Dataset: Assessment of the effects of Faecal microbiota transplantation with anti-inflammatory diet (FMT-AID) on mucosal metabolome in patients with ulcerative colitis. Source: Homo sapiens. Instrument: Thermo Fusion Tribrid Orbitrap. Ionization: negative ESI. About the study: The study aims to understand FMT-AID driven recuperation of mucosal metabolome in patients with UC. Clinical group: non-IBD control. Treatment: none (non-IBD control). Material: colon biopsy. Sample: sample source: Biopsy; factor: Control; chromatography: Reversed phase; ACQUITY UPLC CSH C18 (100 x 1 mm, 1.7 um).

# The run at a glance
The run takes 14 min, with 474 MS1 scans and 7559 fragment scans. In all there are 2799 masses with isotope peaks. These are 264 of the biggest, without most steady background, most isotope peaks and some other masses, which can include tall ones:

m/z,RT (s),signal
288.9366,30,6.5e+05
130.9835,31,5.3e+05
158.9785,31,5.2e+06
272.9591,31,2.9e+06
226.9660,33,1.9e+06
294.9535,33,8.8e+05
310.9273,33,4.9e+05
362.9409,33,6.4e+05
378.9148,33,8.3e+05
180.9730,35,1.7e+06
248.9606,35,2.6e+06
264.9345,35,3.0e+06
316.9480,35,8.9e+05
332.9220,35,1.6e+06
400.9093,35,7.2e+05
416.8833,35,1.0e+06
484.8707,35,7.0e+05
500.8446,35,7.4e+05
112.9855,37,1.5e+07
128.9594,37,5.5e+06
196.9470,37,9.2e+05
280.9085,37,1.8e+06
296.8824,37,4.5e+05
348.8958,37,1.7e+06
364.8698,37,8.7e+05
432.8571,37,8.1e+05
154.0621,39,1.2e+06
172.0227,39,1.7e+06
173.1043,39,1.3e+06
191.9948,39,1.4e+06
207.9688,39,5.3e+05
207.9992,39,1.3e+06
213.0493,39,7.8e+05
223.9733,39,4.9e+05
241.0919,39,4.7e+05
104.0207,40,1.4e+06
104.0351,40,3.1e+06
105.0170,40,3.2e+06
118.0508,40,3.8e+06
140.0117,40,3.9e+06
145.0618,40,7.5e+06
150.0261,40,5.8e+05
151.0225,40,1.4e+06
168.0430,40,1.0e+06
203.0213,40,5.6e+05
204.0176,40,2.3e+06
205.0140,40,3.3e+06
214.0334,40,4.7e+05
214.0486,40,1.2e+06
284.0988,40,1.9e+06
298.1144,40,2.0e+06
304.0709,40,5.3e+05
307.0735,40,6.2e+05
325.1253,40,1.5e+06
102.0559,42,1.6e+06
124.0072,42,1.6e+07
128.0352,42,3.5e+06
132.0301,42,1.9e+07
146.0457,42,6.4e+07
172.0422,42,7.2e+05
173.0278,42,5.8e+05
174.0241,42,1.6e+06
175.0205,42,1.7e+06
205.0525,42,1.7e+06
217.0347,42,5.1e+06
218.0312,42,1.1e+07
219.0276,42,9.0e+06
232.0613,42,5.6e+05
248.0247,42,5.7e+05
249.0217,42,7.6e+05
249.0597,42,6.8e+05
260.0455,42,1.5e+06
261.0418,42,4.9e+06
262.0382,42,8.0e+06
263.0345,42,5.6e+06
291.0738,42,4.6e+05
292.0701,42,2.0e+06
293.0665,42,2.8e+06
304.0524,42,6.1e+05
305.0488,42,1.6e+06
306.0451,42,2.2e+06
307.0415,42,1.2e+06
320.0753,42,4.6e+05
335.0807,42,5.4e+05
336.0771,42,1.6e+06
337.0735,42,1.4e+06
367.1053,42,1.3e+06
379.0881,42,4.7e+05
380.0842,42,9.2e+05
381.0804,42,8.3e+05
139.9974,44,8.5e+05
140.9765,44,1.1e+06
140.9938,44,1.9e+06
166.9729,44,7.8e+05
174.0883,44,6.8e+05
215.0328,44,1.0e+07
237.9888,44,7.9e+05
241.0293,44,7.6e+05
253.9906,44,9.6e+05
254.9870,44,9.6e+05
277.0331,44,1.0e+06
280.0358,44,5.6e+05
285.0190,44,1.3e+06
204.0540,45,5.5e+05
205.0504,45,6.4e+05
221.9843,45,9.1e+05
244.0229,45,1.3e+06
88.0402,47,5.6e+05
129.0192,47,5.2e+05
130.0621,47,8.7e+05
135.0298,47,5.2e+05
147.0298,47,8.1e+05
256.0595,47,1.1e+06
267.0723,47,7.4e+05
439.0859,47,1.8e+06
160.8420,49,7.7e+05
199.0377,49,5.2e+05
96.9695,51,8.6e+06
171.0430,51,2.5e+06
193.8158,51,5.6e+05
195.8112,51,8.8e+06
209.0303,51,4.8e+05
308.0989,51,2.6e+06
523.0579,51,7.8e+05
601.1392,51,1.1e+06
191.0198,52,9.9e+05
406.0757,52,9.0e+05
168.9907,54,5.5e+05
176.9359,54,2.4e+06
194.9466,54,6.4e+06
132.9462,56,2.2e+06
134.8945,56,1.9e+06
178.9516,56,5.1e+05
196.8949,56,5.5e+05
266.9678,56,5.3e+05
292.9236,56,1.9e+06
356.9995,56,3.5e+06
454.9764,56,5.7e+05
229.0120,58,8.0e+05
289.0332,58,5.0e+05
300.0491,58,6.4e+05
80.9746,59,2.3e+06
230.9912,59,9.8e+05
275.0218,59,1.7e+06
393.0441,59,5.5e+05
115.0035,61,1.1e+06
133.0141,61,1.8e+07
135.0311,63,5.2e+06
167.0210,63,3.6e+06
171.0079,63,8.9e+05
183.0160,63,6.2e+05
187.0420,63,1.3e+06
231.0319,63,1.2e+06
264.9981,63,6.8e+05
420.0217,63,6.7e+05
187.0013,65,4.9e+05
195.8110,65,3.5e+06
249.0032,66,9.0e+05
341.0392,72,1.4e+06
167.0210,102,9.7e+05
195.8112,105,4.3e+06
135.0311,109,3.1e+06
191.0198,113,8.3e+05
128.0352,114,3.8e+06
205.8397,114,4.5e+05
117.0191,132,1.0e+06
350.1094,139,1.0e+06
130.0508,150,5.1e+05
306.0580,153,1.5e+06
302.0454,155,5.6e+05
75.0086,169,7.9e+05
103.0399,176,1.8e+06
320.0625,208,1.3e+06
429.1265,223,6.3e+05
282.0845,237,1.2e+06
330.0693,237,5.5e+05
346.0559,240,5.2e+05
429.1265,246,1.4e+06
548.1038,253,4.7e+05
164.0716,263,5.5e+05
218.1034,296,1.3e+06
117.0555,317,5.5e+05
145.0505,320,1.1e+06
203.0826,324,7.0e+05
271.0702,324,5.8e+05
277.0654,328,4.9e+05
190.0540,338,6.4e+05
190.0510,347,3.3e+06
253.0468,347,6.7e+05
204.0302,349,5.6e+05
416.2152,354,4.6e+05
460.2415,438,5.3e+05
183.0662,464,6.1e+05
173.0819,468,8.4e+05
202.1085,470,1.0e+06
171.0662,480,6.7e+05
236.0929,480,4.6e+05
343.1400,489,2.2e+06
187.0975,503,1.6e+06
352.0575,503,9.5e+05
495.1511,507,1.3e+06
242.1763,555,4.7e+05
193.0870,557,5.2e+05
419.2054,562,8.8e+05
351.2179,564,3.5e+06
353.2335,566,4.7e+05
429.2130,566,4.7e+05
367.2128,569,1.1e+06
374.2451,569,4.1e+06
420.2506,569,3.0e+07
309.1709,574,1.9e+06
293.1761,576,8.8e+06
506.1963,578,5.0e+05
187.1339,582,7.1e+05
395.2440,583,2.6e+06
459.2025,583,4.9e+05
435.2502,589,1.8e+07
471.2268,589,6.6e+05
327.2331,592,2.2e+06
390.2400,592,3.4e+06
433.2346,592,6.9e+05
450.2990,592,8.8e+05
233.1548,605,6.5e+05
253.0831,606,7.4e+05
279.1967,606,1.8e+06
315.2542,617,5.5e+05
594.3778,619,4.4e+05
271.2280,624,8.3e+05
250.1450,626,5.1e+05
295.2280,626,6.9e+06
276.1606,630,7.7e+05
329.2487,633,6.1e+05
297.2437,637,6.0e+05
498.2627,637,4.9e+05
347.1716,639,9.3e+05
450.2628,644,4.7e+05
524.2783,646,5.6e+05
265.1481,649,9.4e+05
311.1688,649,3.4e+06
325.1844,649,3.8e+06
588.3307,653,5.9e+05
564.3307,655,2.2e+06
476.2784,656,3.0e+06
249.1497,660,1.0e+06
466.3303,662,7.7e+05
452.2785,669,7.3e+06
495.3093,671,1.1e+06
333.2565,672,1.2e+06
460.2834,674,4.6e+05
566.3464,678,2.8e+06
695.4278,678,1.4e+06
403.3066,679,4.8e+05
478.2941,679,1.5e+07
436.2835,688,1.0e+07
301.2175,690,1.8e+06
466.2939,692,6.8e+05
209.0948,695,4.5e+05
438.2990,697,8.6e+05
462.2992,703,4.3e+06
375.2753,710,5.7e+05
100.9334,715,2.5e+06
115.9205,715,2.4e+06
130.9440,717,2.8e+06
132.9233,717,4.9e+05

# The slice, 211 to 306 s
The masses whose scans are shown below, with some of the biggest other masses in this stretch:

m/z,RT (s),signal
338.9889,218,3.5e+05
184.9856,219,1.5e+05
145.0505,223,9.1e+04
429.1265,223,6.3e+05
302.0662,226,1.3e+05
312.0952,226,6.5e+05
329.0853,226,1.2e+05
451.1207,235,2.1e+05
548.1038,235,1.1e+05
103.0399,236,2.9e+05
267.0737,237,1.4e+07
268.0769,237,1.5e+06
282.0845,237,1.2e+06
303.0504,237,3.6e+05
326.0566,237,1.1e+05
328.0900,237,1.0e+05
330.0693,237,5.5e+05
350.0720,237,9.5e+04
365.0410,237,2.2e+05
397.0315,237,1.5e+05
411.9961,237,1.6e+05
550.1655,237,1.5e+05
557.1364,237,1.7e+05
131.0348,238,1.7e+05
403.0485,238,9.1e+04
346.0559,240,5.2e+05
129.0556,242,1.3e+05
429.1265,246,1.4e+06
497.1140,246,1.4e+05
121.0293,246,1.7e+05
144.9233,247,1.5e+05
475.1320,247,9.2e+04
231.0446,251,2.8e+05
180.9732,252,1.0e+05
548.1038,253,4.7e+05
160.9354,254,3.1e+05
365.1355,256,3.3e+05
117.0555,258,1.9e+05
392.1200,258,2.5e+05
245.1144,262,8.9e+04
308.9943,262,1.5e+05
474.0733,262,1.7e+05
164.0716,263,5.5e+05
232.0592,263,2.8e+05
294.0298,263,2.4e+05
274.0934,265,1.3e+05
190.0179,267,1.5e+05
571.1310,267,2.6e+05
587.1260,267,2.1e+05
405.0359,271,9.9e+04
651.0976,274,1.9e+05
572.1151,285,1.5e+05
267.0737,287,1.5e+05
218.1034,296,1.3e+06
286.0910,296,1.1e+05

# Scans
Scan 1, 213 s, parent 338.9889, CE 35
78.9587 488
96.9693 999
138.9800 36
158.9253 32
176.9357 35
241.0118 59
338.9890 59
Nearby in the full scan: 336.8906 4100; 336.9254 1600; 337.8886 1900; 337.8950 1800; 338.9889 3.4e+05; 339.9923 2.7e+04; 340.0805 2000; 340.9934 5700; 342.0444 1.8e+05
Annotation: C6H13O12P2-; most likely C6H14O12P2 as [M-H]-. No structure assigned. Likely class: Organooxygen compounds.
Assigned peaks:
  m/z 78.9587 O3P-
  m/z 96.9693 H2O4P-
  m/z 241.0118 C6H10O8P-
  m/z 338.9890 C6H13O12P2- precursor

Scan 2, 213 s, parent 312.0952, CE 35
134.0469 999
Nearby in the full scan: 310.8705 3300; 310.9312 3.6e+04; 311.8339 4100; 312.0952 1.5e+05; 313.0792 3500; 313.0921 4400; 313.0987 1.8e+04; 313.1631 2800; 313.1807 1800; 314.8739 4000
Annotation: Ion formula C11H14N5O6-; adduct and structure open.
Assigned peaks:
  m/z 134.0469 C5H4N5-

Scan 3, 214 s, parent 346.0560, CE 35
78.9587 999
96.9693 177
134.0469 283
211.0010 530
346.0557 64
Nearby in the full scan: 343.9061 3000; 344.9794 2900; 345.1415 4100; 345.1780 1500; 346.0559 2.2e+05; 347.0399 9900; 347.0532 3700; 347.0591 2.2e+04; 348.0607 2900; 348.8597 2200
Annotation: Ion formula C10H13N5O7P-; adduct and structure open. Likely class: Purine nucleotides.
Assigned peaks:
  m/z 78.9587 O3P-
  m/z 96.9693 H2O4P-
  m/z 134.0469 C5H4N5-
  m/z 211.0010 C5H8O7P-
  m/z 346.0557 C10H13N5O7P- precursor

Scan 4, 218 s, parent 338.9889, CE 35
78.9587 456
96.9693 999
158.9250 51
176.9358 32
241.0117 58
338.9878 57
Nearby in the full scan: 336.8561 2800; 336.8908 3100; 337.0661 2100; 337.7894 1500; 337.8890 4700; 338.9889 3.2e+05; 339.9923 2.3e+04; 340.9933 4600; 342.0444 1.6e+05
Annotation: C6H13O12P2-; most likely C6H14O12P2 as [M-H]-. No structure assigned.
Assigned peaks:
  m/z 78.9587 O3P-
  m/z 96.9693 H2O4P-
  m/z 241.0117 C6H10O8P-
  m/z 338.9878 C6H13O12P2- precursor

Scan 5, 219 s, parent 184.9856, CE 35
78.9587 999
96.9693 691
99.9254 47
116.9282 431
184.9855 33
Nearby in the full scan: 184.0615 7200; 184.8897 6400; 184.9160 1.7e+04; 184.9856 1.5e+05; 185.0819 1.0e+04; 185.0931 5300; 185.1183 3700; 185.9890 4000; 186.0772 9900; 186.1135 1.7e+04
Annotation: Ion formula C3H6O7P-; adduct and structure open.
Assigned peaks:
  m/z 78.9587 O3P-
  m/z 96.9693 H2O4P-
  m/z 184.9855 C3H6O7P- precursor

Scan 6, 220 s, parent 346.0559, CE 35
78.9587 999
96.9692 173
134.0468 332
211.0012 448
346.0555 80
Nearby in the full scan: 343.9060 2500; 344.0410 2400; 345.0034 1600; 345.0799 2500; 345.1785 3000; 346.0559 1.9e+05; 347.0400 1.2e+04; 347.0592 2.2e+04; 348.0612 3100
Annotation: Ion formula C10H13N5O7P-; adduct and structure open.
Assigned peaks:
  m/z 78.9587 O3P-
  m/z 96.9692 H2O4P-
  m/z 134.0468 C5H4N5-
  m/z 346.0555 C10H13N5O7P- precursor

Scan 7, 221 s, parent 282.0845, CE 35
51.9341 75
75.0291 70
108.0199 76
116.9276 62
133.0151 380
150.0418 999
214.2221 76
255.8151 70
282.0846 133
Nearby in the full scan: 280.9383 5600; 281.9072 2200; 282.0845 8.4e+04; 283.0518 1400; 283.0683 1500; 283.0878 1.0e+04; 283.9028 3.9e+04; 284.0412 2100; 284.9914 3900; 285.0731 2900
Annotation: C10H12N5O5-; most likely C10H13N5O5 as [M-H]-. No structure assigned.
Assigned peaks:
  m/z 108.0199 C4H2N3O-
  m/z 150.0418 C5H4N5O-
  m/z 282.0846 C10H12N5O5- precursor

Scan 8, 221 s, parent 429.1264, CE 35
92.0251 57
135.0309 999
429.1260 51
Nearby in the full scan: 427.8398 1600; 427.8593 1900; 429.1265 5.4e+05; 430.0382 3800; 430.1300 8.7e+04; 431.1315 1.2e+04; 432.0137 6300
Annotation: C16H21N4O10-; most likely C16H22N4O10 as [M-H]-. No structure assigned.
Assigned peaks:
  m/z 92.0251 C4H2N3-
  m/z 135.0309 C5H3N4O-
  m/z 429.1260 C16H21N4O10- precursor
Possible structures for C16H22N4O10 [M-H]- (probability):
  O=c1[nH]cnc2c1ncn2C1OC(CO)C(OC2OC(CO)C(O)C(O)C2O)C1O: 0.10
  not listed: 0.90

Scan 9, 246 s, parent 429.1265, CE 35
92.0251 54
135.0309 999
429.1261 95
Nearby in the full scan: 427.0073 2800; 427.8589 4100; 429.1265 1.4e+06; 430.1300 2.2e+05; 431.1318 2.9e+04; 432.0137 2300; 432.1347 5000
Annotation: [M-H]- of C16H22N4O10; a weak lead is O=c1[nH]cnc2c1ncn2C1OC(CO)C(OC2OC(CO)C(O)C(O)C2O)C1O or something close to it. Likely class: Purine nucleosides.
Assigned peaks:
  m/z 92.0251 C4H2N3-
  m/z 135.0309 C5H3N4O-
  m/z 429.1261 C16H21N4O10- precursor
Possible structures for C16H22N4O10 [M-H]- (probability):
  O=c1[nH]cnc2c1ncn2C1OC(CO)C(OC2OC(CO)C(O)C(O)C2O)C1O: 0.14
  not listed: 0.86

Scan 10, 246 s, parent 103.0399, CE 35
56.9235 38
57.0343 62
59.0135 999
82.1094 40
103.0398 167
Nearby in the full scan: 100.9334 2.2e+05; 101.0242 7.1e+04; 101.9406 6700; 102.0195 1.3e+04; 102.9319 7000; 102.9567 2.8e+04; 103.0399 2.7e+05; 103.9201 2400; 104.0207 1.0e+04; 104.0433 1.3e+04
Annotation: Best ion formula, uncertain: C4H7O3-.
Assigned peaks:
  m/z 57.0343 C3H5O-
  m/z 59.0135 C2H3O2-
  m/z 103.0398 C4H7O3- precursor

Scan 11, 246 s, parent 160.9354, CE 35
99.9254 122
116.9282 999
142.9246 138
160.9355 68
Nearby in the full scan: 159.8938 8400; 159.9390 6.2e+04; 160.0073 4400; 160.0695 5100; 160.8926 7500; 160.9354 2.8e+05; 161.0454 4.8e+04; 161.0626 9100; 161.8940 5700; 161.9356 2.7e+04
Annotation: Likely inorganic or metal-containing ion.

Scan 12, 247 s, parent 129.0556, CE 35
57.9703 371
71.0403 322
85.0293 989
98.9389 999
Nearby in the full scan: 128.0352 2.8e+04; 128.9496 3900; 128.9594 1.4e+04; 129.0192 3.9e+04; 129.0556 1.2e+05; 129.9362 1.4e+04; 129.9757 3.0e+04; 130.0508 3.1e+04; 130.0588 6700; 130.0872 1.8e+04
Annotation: Best ion formula, uncertain: C6H9O3-. Much of the strong signal is not assigned to this ion.

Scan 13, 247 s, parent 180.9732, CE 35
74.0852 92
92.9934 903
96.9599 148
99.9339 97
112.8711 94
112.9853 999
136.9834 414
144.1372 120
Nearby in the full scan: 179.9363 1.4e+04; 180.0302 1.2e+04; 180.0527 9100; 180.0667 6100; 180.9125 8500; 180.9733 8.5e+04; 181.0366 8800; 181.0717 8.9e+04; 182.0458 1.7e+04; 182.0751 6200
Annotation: Likely inorganic or metal-containing ion. The spectrum may be mixed.

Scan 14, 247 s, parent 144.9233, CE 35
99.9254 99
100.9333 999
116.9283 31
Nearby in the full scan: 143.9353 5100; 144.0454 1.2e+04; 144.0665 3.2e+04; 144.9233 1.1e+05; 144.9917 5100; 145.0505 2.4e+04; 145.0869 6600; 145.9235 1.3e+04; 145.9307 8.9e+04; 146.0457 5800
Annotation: Likely inorganic or metal-containing ion.

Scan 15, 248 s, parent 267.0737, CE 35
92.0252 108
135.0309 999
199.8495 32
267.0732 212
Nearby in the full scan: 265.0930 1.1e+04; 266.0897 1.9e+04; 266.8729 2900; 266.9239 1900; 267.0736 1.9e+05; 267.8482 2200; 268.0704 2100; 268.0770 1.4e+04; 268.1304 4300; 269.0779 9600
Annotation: [M-H]- of C10H12N4O5; a weak lead is Inosine, O=c1nc[nH]c2c1ncn2C1OC(CO)C(O)C1O or something close to it.
Assigned peaks:
  m/z 92.0252 C4H2N3-
  m/z 135.0309 C5H3N4O-
  m/z 267.0732 C10H11N4O5- precursor
Possible structures for C10H12N4O5 [M-H]- (probability):
  Inosine, O=c1nc[nH]c2c1ncn2C1OC(CO)C(O)C1O: 0.47
  Allopurinol riboside, OCC1OC(n2ncc3c(O)ncnc32)C(O)C1O: 0.14
  2-(6-hydroxypurin-9-yl)oxane-3,4,5-triol, Oc1ncnc2c1ncn2C1OCC(O)C(O)C1O: 0.06
  O=c1ncn(C2OC(CO)C(O)C2O)c2nc[nH]c12: 0.03
  not listed: 0.30

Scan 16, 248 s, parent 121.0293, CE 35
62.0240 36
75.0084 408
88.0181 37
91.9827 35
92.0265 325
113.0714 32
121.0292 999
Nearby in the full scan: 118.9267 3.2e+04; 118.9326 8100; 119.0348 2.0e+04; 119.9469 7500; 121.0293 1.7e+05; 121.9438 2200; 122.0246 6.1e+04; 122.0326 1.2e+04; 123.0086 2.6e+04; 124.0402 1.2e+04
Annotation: Ion formula C7H5O2-; adduct and structure open. A better scan would help confirm this.

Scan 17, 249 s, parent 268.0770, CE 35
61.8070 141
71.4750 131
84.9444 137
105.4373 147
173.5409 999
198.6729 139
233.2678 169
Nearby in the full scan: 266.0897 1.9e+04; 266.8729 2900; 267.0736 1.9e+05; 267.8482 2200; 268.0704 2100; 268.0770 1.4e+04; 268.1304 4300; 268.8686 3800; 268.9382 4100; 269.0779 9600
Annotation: Ion formula C10H11N4O5-; adduct and structure open. What was isolated is the M+1 isotope of that ion.

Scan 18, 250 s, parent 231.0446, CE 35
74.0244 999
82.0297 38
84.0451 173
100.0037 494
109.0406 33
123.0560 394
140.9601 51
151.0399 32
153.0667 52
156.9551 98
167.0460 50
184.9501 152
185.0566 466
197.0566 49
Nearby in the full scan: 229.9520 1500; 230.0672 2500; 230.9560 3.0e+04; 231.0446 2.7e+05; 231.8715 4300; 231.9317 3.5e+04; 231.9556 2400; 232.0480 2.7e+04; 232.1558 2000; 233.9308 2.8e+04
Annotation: C8H11N2O4S-; most likely C8H12N2O4S as [M-H]-. No structure assigned.
Assigned peaks:
  m/z 74.0244 C2H4NO2-
  m/z 84.0451 C4H6NO-
  m/z 100.0037 C3H2NO3-
  m/z 123.0560 C6H7N2O-
  m/z 153.0667 C7H9N2O2-
  m/z 167.0460 C7H7N2O3-
  m/z 185.0566 C7H9N2O4-
  m/z 197.0566 C8H9N2O4-
Possible structures for C8H12N2O4S [M-H]- (probability):
  2-[(3-acetyl-1,3-thiazolidine-4-carbonyl)amino]acetic acid, CC(=O)N1CSCC1C(=O)NCC(=O)O: 0.47
  O=C(O)CNC(=O)CC(=O)C1CSCN1 (in silico): 0.05
  not listed: 0.48

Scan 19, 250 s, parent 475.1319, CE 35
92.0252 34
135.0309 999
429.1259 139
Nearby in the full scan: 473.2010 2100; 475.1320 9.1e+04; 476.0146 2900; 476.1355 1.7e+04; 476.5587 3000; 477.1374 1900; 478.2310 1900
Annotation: Comes out with scan 9, and together they fit one molecule, C16H22N4O10, as [M-H]- there and [M+HCOO]- here. That would make the ion C17H23N4O12-.
Assigned peaks:
  m/z 135.0309 C5H3N4O-
  m/z 429.1259 C16H21N4O10-

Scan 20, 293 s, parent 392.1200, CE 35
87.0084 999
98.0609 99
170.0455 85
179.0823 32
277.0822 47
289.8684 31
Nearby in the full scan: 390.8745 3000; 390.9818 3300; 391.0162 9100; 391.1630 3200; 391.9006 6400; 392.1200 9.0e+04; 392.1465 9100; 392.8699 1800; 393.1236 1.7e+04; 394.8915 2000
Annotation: C15H22NO11-; most likely C15H23NO11 as [M-H]-. No structure assigned.
Assigned peaks:
  m/z 87.0084 C3H3O3-
  m/z 98.0609 C5H8NO-
  m/z 170.0455 C7H8NO4-
Possible structures for C15H23NO11 [M-H]- (probability):
  CC(=O)NC1C(O)CC(O)(C(=O)O)OC1C(O)C(COC(C)=O)OC(C)=O: 0.18
  CC(=O)NC1C(O)CC(O)(C(=O)O)OC1C(OC(C)=O)C(O)COC(C)=O: 0.12
  CC(=O)NC(C(O)CC(=O)C(=O)O)C(O)C(OC(C)=O)C(O)COC(C)=O: 0.03
  not listed: 0.67

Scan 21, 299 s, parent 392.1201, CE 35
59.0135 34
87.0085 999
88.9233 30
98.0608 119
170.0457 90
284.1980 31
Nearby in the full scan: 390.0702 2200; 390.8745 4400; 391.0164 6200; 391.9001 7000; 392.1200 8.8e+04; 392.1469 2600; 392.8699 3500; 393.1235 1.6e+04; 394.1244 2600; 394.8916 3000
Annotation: C15H22NO11-; most likely C15H23NO11 as [M-H]-. No structure assigned.
Assigned peaks:
  m/z 87.0085 C3H3O3-
  m/z 98.0608 C5H8NO-
  m/z 170.0457 C7H8NO4-
Possible structures for C15H23NO11 [M-H]- (probability):
  CC(=O)NC1C(O)CC(O)(C(=O)O)OC1C(O)C(COC(C)=O)OC(C)=O: 0.18
  CC(=O)NC1C(O)CC(O)(C(=O)O)OC1C(OC(C)=O)C(O)COC(C)=O: 0.12
  CC(=O)NC(C(O)CC(=O)C(=O)O)C(O)C(OC(C)=O)C(O)COC(C)=O: 0.03
  not listed: 0.67

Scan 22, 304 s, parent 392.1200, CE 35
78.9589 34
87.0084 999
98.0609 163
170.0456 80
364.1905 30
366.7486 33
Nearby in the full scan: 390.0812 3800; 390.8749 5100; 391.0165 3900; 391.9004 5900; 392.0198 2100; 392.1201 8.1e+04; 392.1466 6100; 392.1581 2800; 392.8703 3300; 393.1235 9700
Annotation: C15H22NO11-; most likely C15H23NO11 as [M-H]-. No structure assigned.
Assigned peaks:
  m/z 87.0084 C3H3O3-
  m/z 98.0609 C5H8NO-
  m/z 170.0456 C7H8NO4-
Possible structures for C15H23NO11 [M-H]- (probability):
  CC(=O)NC1C(O)CC(O)(C(=O)O)OC1C(O)C(COC(C)=O)OC(C)=O: 0.18
  CC(=O)NC1C(O)CC(O)(C(=O)O)OC1C(OC(C)=O)C(O)COC(C)=O: 0.12
  CC(=O)NC(C(O)CC(=O)C(=O)O)C(O)C(OC(C)=O)C(O)COC(C)=O: 0.03
  not listed: 0.67

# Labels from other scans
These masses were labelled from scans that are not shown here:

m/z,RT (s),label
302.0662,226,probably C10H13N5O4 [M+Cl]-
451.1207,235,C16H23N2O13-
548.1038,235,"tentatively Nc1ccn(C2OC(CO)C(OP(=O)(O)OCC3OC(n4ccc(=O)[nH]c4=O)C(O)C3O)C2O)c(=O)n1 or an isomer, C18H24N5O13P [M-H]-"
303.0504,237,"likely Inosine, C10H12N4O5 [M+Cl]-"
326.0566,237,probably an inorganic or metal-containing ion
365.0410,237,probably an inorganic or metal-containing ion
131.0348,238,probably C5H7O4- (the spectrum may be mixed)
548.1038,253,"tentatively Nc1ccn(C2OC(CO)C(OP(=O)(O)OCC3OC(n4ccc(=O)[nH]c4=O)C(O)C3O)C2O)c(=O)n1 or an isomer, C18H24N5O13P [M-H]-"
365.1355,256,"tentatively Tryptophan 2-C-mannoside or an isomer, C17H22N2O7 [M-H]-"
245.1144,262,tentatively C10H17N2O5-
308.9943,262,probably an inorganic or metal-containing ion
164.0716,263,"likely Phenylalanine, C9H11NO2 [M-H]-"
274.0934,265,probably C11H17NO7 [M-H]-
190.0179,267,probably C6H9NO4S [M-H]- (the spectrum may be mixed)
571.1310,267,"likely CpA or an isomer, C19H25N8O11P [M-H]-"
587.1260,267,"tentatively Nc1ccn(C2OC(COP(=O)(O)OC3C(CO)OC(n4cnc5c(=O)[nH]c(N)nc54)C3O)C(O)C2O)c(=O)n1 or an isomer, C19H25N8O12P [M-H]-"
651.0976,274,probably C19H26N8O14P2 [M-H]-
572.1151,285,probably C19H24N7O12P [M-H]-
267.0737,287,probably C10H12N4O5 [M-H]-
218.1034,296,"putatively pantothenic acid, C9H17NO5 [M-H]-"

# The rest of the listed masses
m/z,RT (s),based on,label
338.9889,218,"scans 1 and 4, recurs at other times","probably C6H14O12P2 [M-H]- (perhaps background, or a peak's tail)"
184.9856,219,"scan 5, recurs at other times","C3H6O7P- (perhaps background, or a peak's tail)"
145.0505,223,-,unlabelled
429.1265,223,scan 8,probably C16H22N4O10 [M-H]-
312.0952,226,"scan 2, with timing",probably [M+HCOO]- of the molecule that gives 302.0662 (C10H13N5O4)
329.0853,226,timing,probably [M+NO3]- of the molecule that gives 302.0662 (C10H13N5O4)
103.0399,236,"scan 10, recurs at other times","tentatively C4H7O3- (perhaps background, or a peak's tail)"
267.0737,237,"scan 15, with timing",probably [M-H]- of the molecule that gives 303.0504 (likely Inosine)
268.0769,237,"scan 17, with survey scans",probably an isotope peak of 267.0737
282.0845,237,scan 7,probably C10H13N5O5 [M-H]-
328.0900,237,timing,probably [M+HCOO]- of the molecule that gives 282.0845 (C10H13N5O5)
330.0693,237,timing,probably [M+NO3]- of the molecule that gives 303.0504 (likely Inosine)
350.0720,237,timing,probably [M-H+HCOONa]- of the molecule that gives 282.0845 (C10H13N5O5)
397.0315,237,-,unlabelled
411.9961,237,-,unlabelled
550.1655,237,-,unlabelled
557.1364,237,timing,probably [2M+Na-2H]- of the molecule that gives 303.0504 (likely Inosine)
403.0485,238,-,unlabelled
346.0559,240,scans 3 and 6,C10H13N5O7P-
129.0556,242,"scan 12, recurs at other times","tentatively C6H9O3- (the spectrum may be mixed) (perhaps background, or a peak's tail)"
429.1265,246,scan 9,"tentatively O=c1[nH]cnc2c1ncn2C1OC(CO)C(OC2OC(CO)C(O)C(O)C2O)C1O or an isomer, C16H22N4O10 [M-H]-"
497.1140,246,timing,probably [M-H+HCOONa]- of the molecule that gives 429.1265 (C16H22N4O10)
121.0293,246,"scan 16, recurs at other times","probably C7H5O2- (perhaps background, or a peak's tail)"
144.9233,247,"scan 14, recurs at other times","probably an inorganic or metal-containing ion (perhaps background, or a peak's tail)"
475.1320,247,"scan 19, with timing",probably [M+HCOO]- of the molecule that gives 429.1265 (C16H22N4O10)
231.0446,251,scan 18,probably C8H12N2O4S [M-H]-
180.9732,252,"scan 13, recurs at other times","probably an inorganic or metal-containing ion (perhaps background, or a peak's tail)"
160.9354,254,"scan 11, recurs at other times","probably an inorganic or metal-containing ion (perhaps background, or a peak's tail)"
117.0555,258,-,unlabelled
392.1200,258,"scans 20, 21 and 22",probably C15H23NO11 [M-H]-
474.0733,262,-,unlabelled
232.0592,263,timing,probably [M-H+HCOONa]- of the molecule that gives 164.0716 (likely Phenylalanine)
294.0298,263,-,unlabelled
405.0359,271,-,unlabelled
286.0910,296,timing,probably [M-H+HCOONa]- of the molecule that gives 218.1034 (putatively pantothenic acid)

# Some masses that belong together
- At 226 s, 3 masses probably come from one molecule, C10H13N5O4: 302.0662 [M+Cl]-, 312.0952 [M+HCOO]- and 329.0853 [M+NO3]-.
- At 237 s, 4 masses probably come from one molecule, likely Inosine (C10H12N4O5): 303.0504 [M+Cl]-, 267.0737 [M-H]-, 330.0693 [M+NO3]- and 557.1364 [2M+Na-2H]-.
- At 237 s, 3 masses probably come from one molecule, C10H13N5O5: 282.0845 [M-H]-, 328.0900 [M+HCOO]- and 350.0720 [M-H+HCOONa]-.
- At 246 s, 3 masses probably come from one molecule, tentatively O=c1[nH]cnc2c1ncn2C1OC(CO)C(OC2OC(CO)C(O)C(O)C2O)C1O or an isomer (C16H22N4O10): 429.1265 [M-H]-, 475.1320 [M+HCOO]- and 497.1140 [M-H+HCOONa]-.
- At 263 s, 2 masses probably come from one molecule, likely Phenylalanine (C9H11NO2): 164.0716 [M-H]- and 232.0592 [M-H+HCOONa]-.
- At 296 s, 2 masses probably come from one molecule, putatively pantothenic acid (C9H17NO5): 218.1034 [M-H]- and 286.0910 [M-H+HCOONa]-.